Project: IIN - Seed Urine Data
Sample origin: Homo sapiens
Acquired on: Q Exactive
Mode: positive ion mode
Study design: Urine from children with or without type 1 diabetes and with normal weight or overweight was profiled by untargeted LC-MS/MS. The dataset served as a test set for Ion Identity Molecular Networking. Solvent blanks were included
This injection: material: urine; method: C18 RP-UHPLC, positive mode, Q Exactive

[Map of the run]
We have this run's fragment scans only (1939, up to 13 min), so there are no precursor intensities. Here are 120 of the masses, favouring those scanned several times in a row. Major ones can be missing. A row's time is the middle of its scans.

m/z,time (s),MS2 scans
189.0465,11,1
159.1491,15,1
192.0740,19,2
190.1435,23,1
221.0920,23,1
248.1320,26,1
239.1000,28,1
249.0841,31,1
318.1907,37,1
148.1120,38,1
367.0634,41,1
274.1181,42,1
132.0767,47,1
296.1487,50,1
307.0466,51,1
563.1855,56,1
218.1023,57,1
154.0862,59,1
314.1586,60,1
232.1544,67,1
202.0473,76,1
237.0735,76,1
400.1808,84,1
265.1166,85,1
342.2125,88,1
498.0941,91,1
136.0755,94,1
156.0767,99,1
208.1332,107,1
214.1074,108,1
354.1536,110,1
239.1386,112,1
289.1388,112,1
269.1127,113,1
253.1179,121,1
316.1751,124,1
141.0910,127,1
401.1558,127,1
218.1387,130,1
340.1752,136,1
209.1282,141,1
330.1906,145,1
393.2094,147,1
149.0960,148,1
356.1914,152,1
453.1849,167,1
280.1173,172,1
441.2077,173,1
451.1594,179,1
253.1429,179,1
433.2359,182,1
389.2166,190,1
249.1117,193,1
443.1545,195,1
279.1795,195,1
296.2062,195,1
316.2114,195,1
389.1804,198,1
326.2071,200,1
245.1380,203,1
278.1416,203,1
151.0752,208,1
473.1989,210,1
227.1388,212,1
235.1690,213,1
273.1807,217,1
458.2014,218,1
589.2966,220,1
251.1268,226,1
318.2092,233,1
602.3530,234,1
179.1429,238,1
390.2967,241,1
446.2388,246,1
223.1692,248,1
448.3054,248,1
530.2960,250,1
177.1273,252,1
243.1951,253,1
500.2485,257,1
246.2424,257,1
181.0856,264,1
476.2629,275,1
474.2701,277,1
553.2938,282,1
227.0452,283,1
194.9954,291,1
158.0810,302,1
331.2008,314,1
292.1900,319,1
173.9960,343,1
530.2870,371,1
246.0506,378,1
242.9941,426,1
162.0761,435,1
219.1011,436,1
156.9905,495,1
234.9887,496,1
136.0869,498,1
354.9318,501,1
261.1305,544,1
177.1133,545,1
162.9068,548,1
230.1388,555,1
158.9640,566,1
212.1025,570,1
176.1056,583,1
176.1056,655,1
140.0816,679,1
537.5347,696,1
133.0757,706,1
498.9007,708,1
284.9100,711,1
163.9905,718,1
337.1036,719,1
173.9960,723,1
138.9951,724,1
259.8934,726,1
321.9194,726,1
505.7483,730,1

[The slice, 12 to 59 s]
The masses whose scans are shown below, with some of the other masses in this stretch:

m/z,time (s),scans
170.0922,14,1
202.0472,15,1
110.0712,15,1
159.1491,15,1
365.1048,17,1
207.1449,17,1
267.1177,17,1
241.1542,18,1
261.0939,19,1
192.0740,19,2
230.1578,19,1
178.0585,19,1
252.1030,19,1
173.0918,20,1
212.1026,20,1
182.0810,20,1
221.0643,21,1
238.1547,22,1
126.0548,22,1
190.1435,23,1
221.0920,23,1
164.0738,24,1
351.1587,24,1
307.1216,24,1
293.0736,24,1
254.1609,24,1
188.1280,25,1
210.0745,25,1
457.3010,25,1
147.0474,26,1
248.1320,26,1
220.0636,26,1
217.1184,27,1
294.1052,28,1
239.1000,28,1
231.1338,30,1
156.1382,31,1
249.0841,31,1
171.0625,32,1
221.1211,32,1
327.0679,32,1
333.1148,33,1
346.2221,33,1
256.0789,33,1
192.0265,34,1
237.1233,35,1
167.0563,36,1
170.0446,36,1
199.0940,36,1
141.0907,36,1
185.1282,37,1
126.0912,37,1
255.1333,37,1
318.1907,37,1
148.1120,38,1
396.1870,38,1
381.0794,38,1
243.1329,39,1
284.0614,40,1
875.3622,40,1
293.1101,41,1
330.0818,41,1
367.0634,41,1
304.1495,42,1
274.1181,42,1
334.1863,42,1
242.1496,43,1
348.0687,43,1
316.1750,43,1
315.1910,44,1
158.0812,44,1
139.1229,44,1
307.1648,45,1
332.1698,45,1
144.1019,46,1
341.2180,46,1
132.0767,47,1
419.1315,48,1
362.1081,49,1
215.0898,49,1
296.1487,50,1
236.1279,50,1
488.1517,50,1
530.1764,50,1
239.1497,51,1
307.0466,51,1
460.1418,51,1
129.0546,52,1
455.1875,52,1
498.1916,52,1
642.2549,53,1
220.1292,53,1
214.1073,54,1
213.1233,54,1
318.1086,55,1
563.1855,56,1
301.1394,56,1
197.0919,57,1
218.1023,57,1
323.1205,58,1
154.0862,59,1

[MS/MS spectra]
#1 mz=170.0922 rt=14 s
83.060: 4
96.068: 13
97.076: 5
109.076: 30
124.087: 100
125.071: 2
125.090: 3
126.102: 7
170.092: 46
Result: Neutral formula C7H11N3O2 ([M+H]+); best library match 3-methylhistidine, SMILES Cn1cncc1CC(N)C(=O)O. Ambiguous: 1-Methyl-L-histidine (Cn1cnc(CC(N)C(=O)O)c1) fits too. Compound class: Organic acids and derivatives / Carboxylic acids and derivatives.
Peaks: 170.092: C7H12N3O2+ precursor; 126.102: C6H12N3+ loss of CO2; 124.087: C6H10N3+ loss of CH2O2; 109.076: C6H9N2+ loss of CH3NO2; 97.076: C5H9N2+ loss of C2H3NO2; 83.060: C4H7N2+ loss of C3H5NO2

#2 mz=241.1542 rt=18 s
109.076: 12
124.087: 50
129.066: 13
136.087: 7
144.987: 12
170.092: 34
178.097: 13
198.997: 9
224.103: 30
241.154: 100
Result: Best ion formula, uncertain: C12H21N2O3+. This spectrum alone may not be enough to confirm it.

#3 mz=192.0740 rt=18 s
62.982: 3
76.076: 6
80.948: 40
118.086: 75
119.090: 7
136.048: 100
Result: Elutes with scan 1, and together they fit one molecule, C7H11N3O2, as [M+H]+ there and [M+Na]+ here. That would make the ion C7H11N3NaO2+.

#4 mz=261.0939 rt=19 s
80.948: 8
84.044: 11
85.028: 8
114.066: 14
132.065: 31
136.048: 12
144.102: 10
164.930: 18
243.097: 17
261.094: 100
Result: Small ions: 132.065 C5H10NO3+, 114.066 C4H8N3O+, 85.028 C4H5O2+, 84.044 C4H6NO+.

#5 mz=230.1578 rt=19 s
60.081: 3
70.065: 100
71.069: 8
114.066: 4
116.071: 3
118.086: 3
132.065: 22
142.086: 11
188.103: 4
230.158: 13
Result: Ion formula C11H21N2O3+; adduct and structure open. The selected precursor is its M+1 isotope peak.

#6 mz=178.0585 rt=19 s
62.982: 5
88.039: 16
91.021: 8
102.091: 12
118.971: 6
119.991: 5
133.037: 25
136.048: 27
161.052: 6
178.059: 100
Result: [M+Na]+ of C6H9N3O2; probably histidine, NC(Cc1c[nH]cn1)C(=O)O or a near isomer.
Peaks: 178.059: C6H9N3NaO2+ precursor; 136.048: C4H7N3NaO+ loss of C2H2O; 133.037: C5H6N2NaO+ loss of CH3NO; 88.039: C3H6NO2+ loss of C3H3N2Na
Chance of each structure for C6H9N3O2 [M+Na]+: histidine, NC(Cc1c[nH]cn1)C(=O)O, p=0.47; N-(6-oxo-4,5-dihydro-1H-pyridazin-5-yl)acetamide, CC(=O)NC1CC=NNC1=O, p=0.03; something else, p=0.50

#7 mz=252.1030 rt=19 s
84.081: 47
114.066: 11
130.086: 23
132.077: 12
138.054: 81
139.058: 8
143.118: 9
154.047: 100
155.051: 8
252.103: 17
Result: Small ions: 143.118 C7H15N2O+, 130.086 C6H12NO2+, 114.066 C4H8N3O+, 84.081 C5H10N+.

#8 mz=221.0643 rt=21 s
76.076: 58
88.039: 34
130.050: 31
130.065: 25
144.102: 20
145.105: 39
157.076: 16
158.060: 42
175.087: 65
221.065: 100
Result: Ion formula C7H10N4NaO3+; adduct and structure open. Another ion of the same compound would help confirm this.

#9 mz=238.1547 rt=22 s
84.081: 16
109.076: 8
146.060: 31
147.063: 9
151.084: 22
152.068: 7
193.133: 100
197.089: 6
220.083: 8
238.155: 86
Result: C12H20N3O2+; most likely C12H19N3O2 as [M+H]+. No structure assigned. Likely class: Carboxylic acids and derivatives.
Peaks: 238.155: C12H20N3O2+ precursor; 193.133: C11H17N2O+ loss of CH3NO; 146.060: C9H8NO+; 109.076: C6H9N2+; 84.081: C5H10N+
Chance of each structure for C12H19N3O2 [M+H]+: 2-amino-6-(pyridin-2-ylmethylamino)hexanoic acid, NC(CCCCNCc1ccccn1)C(=O)O, p=0.43; something else, p=0.57

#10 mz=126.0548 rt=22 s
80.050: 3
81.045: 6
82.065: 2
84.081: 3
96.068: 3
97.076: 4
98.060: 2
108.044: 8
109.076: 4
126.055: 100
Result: C6H8NO2+; most likely C6H7NO2 as [M+H]+. No structure assigned.
Peaks: 126.055: C6H8NO2+ precursor; 108.044: C6H6NO+ loss of H2O; 98.060: C5H8NO+ loss of CO; 82.065: C5H8N+ loss of CO2; 80.050: C5H6N+ loss of CH2O2

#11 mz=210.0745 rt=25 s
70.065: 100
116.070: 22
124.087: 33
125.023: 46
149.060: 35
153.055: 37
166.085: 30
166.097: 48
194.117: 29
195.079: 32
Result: Losses from the precursor: CO2 to 166.085. Small ions: 153.055 C8H9O3+, 125.023 C6H5O3+, 116.070 C5H10NO2+, 70.065 C4H8N+.

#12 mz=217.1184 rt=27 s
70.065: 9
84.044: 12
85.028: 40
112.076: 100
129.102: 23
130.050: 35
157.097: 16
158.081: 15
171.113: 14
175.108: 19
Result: [M+H]+ of C9H16N2O4; best candidate, uncertain: N-acetyltheanine, CCNC(=O)CCC(NC(C)=O)C(=O)O.
Peaks: 175.108: C7H15N2O3+ loss of C2H2O; 171.113: C8H15N2O2+ loss of CH2O2; 158.081: C7H12NO3+ loss of C2H5NO; 157.097: C7H13N2O2+ loss of C2H4O2; 130.050: C5H8NO3+ loss of C4H9NO; 129.102: C6H13N2O+ loss of C3H4O3; 112.076: C6H10NO+; 85.028: C4H5O2+; 84.044: C4H6NO+; 70.065: C4H8N+
Chance of each structure for C9H16N2O4 [M+H]+: N-acetyltheanine, CCNC(=O)CCC(NC(C)=O)C(=O)O, p=0.51; something else, p=0.49

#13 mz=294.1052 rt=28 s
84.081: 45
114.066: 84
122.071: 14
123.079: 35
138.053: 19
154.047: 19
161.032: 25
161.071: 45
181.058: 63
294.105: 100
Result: Best ion formula, uncertain: C11H17N3NaO5+. Another ion of the same compound would help confirm this.
Peaks: 294.105: C11H17N3NaO5+ precursor; 181.058: C6H10N2NaO3+; 161.071: C9H9N2O+; 161.032: C6H6N2NaO2+; 154.047: C5H9NNaO3+; 138.053: C5H9NNaO2+; 123.079: C6H9N3+•; 122.071: C6H8N3+; 114.066: C4H8N3O+; 84.081: C5H10N+

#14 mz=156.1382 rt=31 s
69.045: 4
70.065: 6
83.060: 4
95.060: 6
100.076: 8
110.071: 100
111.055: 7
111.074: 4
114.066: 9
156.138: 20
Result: Ion formula C9H18NO+; adduct and structure open. May be an in-source fragment.

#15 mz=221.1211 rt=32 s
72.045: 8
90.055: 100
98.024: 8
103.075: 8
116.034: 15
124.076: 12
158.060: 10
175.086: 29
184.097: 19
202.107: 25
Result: Likely pantothenic acid, CC(C)(CO)C(O)C(=O)NCCC(=O)O (C9H17NO5, [M+H]+). The selected precursor is its M+1 isotope peak.

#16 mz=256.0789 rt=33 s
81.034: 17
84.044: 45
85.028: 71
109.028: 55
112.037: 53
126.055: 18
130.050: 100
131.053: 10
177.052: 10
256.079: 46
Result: C9H15NNaO6+; most likely C9H15NO6 as [M+Na]+. No structure assigned. Likely class: Carboxylic acids and derivatives. Another ion of the same compound would help confirm this.
Peaks: 256.079: C9H15NNaO6+ precursor; 177.052: C8H10NaO3+ loss of CH5NO3; 130.050: C5H8NO3+; 126.055: C6H8NO2+; 112.037: C3H7NNaO2+; 109.028: C6H5O2+; 85.028: C4H5O2+; 84.044: C4H6NO+; 81.034: C5H5O+

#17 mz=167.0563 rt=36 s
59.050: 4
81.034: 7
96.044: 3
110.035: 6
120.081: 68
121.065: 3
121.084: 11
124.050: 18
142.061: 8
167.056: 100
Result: C6H7N4O2+; most likely C6H6N4O2 as [M+H]+. No structure assigned.

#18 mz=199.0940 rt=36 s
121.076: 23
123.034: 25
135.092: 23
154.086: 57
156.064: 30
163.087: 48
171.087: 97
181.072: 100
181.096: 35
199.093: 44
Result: Small ions: 171.087 C6H11N4O2+, 154.086 C8H12NO2+, 135.092 C8H11N2+, 121.076 C7H9N2+.

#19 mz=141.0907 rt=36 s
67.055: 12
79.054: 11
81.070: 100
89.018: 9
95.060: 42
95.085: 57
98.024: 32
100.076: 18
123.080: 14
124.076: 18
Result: C8H13O2+; most likely C8H12O2 as [M+H]+. No structure assigned.
Peaks: 123.080: C8H11O+ loss of H2O; 95.085: C7H11+ loss of CH2O2; 81.070: C6H9+ loss of C2H4O2; 79.054: C6H7+ loss of C2H6O2; 67.055: C5H7+ loss of C3H6O2

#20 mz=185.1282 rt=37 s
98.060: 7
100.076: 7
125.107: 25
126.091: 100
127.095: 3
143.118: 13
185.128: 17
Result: Likely N-[3-(2-oxopyrrolidin-1-yl)propyl]acetamide, CC(=O)NCCCN1CCCC1=O (C9H16N2O2, [M+H]+).
Peaks: 185.128: C9H17N2O2+ precursor; 143.118: C7H15N2O+ loss of C2H2O; 126.091: C7H12NO+ from *CCCN1CCCC1=O; 125.107: C7H13N2+ loss of C2H4O2; 100.076: C5H10NO+ loss of C4H7NO; 98.060: C5H8NO+ loss of C4H9NO
Chance of each structure for C9H16N2O2 [M+H]+: N-[3-(2-oxopyrrolidin-1-yl)propyl]acetamide, CC(=O)NCCCN1CCCC1=O, p=0.76; something else, p=0.24

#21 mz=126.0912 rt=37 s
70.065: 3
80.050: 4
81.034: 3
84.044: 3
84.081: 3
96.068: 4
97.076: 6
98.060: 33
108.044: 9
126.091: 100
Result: Ion formula C7H12NO+; adduct and structure open. May be an in-source fragment.
Peaks: 126.091: C7H12NO+ precursor; 98.060: C5H8NO+ loss of C2H4; 84.081: C5H10N+ loss of C2H2O; 84.044: C4H6NO+ loss of C3H6; 81.034: C5H5O+ loss of C2H7N; 80.050: C5H6N+ loss of C2H6O; 70.065: C4H8N+ loss of C3H4O

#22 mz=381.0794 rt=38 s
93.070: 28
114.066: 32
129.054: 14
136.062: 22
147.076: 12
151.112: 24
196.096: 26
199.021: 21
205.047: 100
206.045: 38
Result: C15H18NaO10+; most likely C15H18O10 as [M+Na]+. No structure assigned.
Peaks: 205.047: C9H10NaO4+; 199.021: C6H8NaO6+; 151.112: C10H15O+; 129.054: C6H9O3+; 93.070: C7H9+

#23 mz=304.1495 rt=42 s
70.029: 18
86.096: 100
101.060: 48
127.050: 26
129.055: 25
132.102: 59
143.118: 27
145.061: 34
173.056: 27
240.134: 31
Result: C12H22N3O6+; most likely C12H21N3O6 as [M+H]+. No structure assigned. Likely class: Polypeptides.
Peaks: 240.134: C11H18N3O3+ loss of CH2O2 + H2O; 173.056: C6H9N2O4+; 145.061: C5H9N2O3+; 143.118: C7H15N2O+; 132.102: C6H14NO2+; 129.055: C6H9O3+; 127.050: C5H7N2O2+; 101.060: C5H9O2+; 86.096: C5H12N+; 70.029: C3H4NO+
Chance of each structure for C12H21N3O6 [M+H]+: Asp-Gly-Leu, CC(C)CC(NC(=O)CNC(=O)C(N)CC(=O)O)C(=O)O, p=0.16; Asp-Gly-Ile, CCC(C)C(NC(=O)CNC(=O)C(N)CC(=O)O)C(=O)O, p=0.09; something else, p=0.75

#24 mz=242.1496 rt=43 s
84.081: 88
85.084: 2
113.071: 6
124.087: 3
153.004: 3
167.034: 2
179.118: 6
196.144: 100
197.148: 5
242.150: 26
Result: C11H20N3O3+; most likely C11H19N3O3 as [M+H]+. No structure assigned. Likely class: Carboxylic acids and derivatives.
Peaks: 242.150: C11H20N3O3+ precursor; 196.144: C10H18N3O+ loss of CH2O2; 179.118: C10H15N2O+ loss of CH5NO2; 113.071: C5H9N2O+; 84.081: C5H10N+
Chance of each structure for C11H19N3O3 [M+H]+: N6-[(2R)-3,4-Dihydro-2H-pyrrol-2-ylcarbonyl]-lysine, NC(CCCCNC(=O)C1CCC=N1)C(=O)O, p=0.33; 2-amino-6-[[(2S)-2-aminopent-4-ynoyl]amino]hexanoic acid, C#CCC(N)C(=O)NCCCCC(N)C(=O)O, p=0.05; something else, p=0.62

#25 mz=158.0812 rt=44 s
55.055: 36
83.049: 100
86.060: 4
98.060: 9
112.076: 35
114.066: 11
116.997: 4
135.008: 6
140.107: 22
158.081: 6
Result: C7H12NO3+; most likely C7H11NO3 as [M+H]+. No structure assigned.
Peaks: 158.081: C7H12NO3+ precursor; 112.076: C6H10NO+ loss of CH2O2; 98.060: C5H8NO+ loss of C2H4O2; 86.060: C4H8NO+ loss of C3H4O2; 83.049: C5H7O+ loss of C2H5NO2; 55.055: C4H7+
Chance of each structure for C7H11NO3 [M+H]+: Tiglylglycine, CC=C(C)C(=O)NCC(=O)O, p=0.18; CC(C)=CC(=O)NCC(=O)O, p=0.07; something else, p=0.75

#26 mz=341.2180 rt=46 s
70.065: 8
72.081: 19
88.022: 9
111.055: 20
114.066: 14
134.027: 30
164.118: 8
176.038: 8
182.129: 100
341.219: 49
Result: Best ion formula, uncertain: C16H29N4O4+. Another ion of the same compound would help confirm this.
Peaks: 341.219: C16H29N4O4+ precursor; 182.129: C9H16N3O+; 164.118: C9H14N3+; 114.066: C4H8N3O+; 111.055: C5H7N2O+; 72.081: C4H10N+; 70.065: C4H8N+

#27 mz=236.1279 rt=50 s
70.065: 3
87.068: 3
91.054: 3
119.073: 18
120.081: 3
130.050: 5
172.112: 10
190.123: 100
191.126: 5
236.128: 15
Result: C13H18NO3+; most likely C13H17NO3 as [M+H]+. No structure assigned. Likely class: Carboxylic acids and derivatives.
Peaks: 236.128: C13H18NO3+ precursor; 190.123: C12H16NO+ loss of CH2O2; 172.112: C12H14N+ loss of CH2O2 + H2O; 130.050: C5H8NO3+; 119.073: C8H9N+•
Chance of each structure for C13H17NO3 [M+H]+: CC(=O)C(C)NC(Cc1ccccc1)C(=O)O (in silico), p=0.19; something else, p=0.81

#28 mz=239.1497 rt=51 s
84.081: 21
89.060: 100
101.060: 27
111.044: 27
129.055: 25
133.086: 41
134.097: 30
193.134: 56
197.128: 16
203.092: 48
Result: Small ions: 134.097 C9H12N+, 133.086 C6H13O3+, 89.060 C4H9O2+, 84.081 C5H10N+.

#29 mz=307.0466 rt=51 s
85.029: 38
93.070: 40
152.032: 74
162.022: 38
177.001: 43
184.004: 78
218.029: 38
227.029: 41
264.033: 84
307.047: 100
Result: Small ions: 93.070 C7H9+, 85.029 C4H5O2+.

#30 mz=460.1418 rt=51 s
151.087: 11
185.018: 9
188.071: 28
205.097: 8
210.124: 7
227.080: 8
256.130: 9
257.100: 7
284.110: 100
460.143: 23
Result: C17H27NNaO12+; most likely C17H27NO12 as [M+Na]+. No structure assigned. Likely class: Organooxygen compounds. Another ion of the same compound would help confirm this.
Peaks: 460.143: C17H27NNaO12+ precursor; 284.110: C11H19NNaO6+; 257.100: C10H18NaO6+; 188.071: C11H10NO2+

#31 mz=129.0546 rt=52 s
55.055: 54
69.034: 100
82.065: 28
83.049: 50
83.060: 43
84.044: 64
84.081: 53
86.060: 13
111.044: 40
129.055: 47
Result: Losses from the precursor: H2O to 111.044, CH2O2 to 83.049, C2H4O2 to 69.034, C2H2O3 to 55.055. Small ions: 111.044 C6H7O2+, 84.044 C4H6NO+, 83.060 C4H7N2+, 83.049 C5H7O+, 69.034 C4H5O+, 55.055 C4H7+.

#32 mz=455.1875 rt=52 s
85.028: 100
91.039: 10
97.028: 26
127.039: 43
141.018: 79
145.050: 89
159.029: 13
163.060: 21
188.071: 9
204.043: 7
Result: Elutes with scan 30, and together they fit one molecule, C17H27NO12, as [M+Na]+ there and [M+NH4]+ here. So this ion is probably C17H31N2O12+.
Peaks: 188.071: C11H10NO2+; 163.060: C6H11O5+; 159.029: C6H7O5+; 145.050: C6H9O4+; 141.018: C6H5O4+; 127.039: C6H7O3+; 97.028: C5H5O2+; 91.039: C3H7O3+; 85.028: C4H5O2+

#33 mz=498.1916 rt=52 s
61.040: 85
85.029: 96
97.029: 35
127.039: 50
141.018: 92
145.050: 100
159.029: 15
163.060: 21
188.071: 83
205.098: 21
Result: Small ions: 163.060 C6H11O5+, 159.029 C6H7O5+, 145.050 C6H9O4+, 141.018 C6H5O4+, 127.039 C6H7O3+, 97.029 C5H5O2+, 85.029 C4H5O2+.

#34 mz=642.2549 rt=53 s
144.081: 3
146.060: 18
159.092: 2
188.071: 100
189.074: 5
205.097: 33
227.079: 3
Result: Not annotated.

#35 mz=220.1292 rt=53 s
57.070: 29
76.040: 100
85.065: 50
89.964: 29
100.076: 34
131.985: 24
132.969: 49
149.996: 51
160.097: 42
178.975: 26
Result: Small ions: 160.097 C7H14NO3+, 100.076 C5H10NO+, 85.065 C5H9O+, 76.040 C2H6NO2+, 57.070 C4H9+.

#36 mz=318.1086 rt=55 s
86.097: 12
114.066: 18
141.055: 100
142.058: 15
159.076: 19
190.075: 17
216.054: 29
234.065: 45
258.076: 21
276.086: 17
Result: Small ions: 159.076 C6H11N2O3+, 141.055 C7H9O3+, 114.066 C4H8N3O+, 86.097 C5H12N+.

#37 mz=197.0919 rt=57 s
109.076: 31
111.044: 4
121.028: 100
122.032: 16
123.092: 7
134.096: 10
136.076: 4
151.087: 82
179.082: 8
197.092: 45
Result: Ion formula C9H13N2O3+; adduct and structure open.
Peaks: 197.092: C9H13N2O3+ precursor; 179.082: C9H11N2O2+ loss of H2O; 151.087: C8H11N2O+ loss of CH2O2; 136.076: C8H10NO+ loss of CH3NO2; 123.092: C7H11N2+ loss of C2H2O3; 121.028: C7H5O2+ loss of C2H8N2O; 111.044: C6H7O2+ loss of C3H6N2O; 109.076: C6H9N2+ loss of C3H4O3

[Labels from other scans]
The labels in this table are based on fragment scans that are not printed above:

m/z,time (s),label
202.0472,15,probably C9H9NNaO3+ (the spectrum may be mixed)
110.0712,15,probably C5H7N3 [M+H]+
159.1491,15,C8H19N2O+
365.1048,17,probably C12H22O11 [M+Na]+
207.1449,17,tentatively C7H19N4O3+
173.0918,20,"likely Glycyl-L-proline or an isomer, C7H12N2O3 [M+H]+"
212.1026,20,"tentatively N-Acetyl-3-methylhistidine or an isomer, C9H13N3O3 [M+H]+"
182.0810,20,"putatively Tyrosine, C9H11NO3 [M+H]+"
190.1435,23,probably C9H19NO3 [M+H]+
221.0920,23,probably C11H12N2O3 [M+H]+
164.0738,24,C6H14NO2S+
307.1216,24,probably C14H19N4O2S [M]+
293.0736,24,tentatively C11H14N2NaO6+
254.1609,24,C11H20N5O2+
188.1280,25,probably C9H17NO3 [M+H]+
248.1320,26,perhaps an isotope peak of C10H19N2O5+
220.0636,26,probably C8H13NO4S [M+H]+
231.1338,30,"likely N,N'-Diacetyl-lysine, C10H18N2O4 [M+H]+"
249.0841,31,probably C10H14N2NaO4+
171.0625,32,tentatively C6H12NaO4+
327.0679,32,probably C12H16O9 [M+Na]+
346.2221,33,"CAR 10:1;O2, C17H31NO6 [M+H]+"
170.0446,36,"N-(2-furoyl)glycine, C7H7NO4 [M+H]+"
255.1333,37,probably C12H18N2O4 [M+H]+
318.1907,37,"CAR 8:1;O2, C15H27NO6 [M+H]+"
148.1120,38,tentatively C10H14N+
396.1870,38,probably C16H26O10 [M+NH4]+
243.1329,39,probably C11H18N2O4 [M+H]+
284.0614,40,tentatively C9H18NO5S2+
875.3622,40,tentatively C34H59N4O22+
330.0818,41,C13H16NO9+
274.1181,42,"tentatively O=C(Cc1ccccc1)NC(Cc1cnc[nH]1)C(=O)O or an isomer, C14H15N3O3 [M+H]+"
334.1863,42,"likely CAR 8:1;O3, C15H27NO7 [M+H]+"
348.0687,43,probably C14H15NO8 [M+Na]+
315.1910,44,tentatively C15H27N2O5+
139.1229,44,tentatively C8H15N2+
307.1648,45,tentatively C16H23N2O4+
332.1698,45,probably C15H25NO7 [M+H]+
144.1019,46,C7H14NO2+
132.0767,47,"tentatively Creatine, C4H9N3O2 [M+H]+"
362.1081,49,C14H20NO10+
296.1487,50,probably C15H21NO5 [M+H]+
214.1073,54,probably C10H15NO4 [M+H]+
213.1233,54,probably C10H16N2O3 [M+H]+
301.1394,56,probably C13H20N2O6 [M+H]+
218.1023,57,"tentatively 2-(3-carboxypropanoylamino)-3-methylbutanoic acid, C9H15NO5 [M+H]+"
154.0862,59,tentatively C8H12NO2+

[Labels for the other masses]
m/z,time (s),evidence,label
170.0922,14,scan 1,"putatively 3-methylhistidine or an isomer, C7H11N3O2 [M+H]+"
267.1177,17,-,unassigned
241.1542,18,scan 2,tentatively C12H21N2O3+
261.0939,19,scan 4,unassigned
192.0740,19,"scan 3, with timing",probably [M+Na]+ of the molecule that gives 170.0922 (putatively 3-methylhistidine or an isomer)
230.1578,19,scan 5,perhaps an isotope peak of C11H21N2O3+
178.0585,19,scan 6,"likely histidine or an isomer, C6H9N3O2 [M+Na]+"
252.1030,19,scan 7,unassigned
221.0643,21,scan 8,probably C7H10N4NaO3+
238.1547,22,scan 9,probably C12H19N3O2 [M+H]+
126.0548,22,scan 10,probably C6H7NO2 [M+H]+
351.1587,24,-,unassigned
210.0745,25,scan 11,unassigned
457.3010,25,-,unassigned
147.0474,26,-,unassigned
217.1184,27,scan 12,"tentatively N-acetyltheanine, C9H16N2O4 [M+H]+"
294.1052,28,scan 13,tentatively C11H17N3NaO5+
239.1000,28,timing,probably [M+Na]+ of the molecule that gives 217.1184 (tentatively N-acetyltheanine)
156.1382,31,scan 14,probably C9H18NO+
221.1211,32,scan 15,perhaps an isotope peak of C9H18NO5+
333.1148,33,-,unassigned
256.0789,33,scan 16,probably C9H15NO6 [M+Na]+
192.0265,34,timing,probably [M+Na]+ of the molecule that gives 170.0446 (N-(2-furoyl)glycine)
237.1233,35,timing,probably [M+H-H2O]+ of the molecule that gives 255.1333 (C12H18N2O4)
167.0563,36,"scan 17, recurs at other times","probably C6H6N4O2 [M+H]+ (perhaps background, or a peak's tail)"
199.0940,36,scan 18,unassigned
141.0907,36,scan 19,probably C8H12O2 [M+H]+
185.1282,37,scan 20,"likely N-[3-(2-oxopyrrolidin-1-yl)propyl]acetamide, C9H16N2O2 [M+H]+"
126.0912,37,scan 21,C7H12NO+
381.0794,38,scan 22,probably C15H18O10 [M+Na]+
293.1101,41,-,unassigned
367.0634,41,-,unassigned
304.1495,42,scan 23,probably C12H21N3O6 [M+H]+
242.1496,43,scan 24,probably C11H19N3O3 [M+H]+
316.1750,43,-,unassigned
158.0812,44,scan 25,probably C7H11NO3 [M+H]+
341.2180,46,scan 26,tentatively C16H29N4O4+
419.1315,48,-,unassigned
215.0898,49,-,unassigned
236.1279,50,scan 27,probably C13H17NO3 [M+H]+
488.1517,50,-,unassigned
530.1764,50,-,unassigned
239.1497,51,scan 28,unassigned
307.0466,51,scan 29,unassigned
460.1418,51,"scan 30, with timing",probably [M+Na]+ of the molecule that gives 455.1875 (C17H27NO12)
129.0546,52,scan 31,unassigned
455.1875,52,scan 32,probably C17H27NO12 [M+NH4]+
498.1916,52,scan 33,unassigned
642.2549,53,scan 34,unassigned
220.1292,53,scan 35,unassigned
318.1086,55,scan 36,unassigned
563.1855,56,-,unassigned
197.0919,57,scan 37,C9H13N2O3+
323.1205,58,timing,probably [M+Na]+ of the molecule that gives 301.1394 (C13H20N2O6)

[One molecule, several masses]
- At 14 s, 2 masses probably come from one molecule, putatively 3-methylhistidine or an isomer (C7H11N3O2): 170.0922 [M+H]+ and 192.0740 [M+Na]+.
- At 27 s, 2 masses probably come from one molecule, tentatively N-acetyltheanine (C9H16N2O4): 217.1184 [M+H]+ and 239.1000 [M+Na]+.
- At 36 s, 2 masses probably come from one molecule, N-(2-furoyl)glycine (C7H7NO4): 170.0446 [M+H]+ and 192.0265 [M+Na]+.
- At 37 s, 2 masses probably come from one molecule, C12H18N2O4: 255.1333 [M+H]+ and 237.1233 [M+H-H2O]+.
- At 52 s, 2 masses probably come from one molecule, C17H27NO12: 455.1875 [M+NH4]+ and 460.1418 [M+Na]+.
- At 56 s, 2 masses probably come from one molecule, C13H20N2O6: 301.1394 [M+H]+ and 323.1205 [M+Na]+.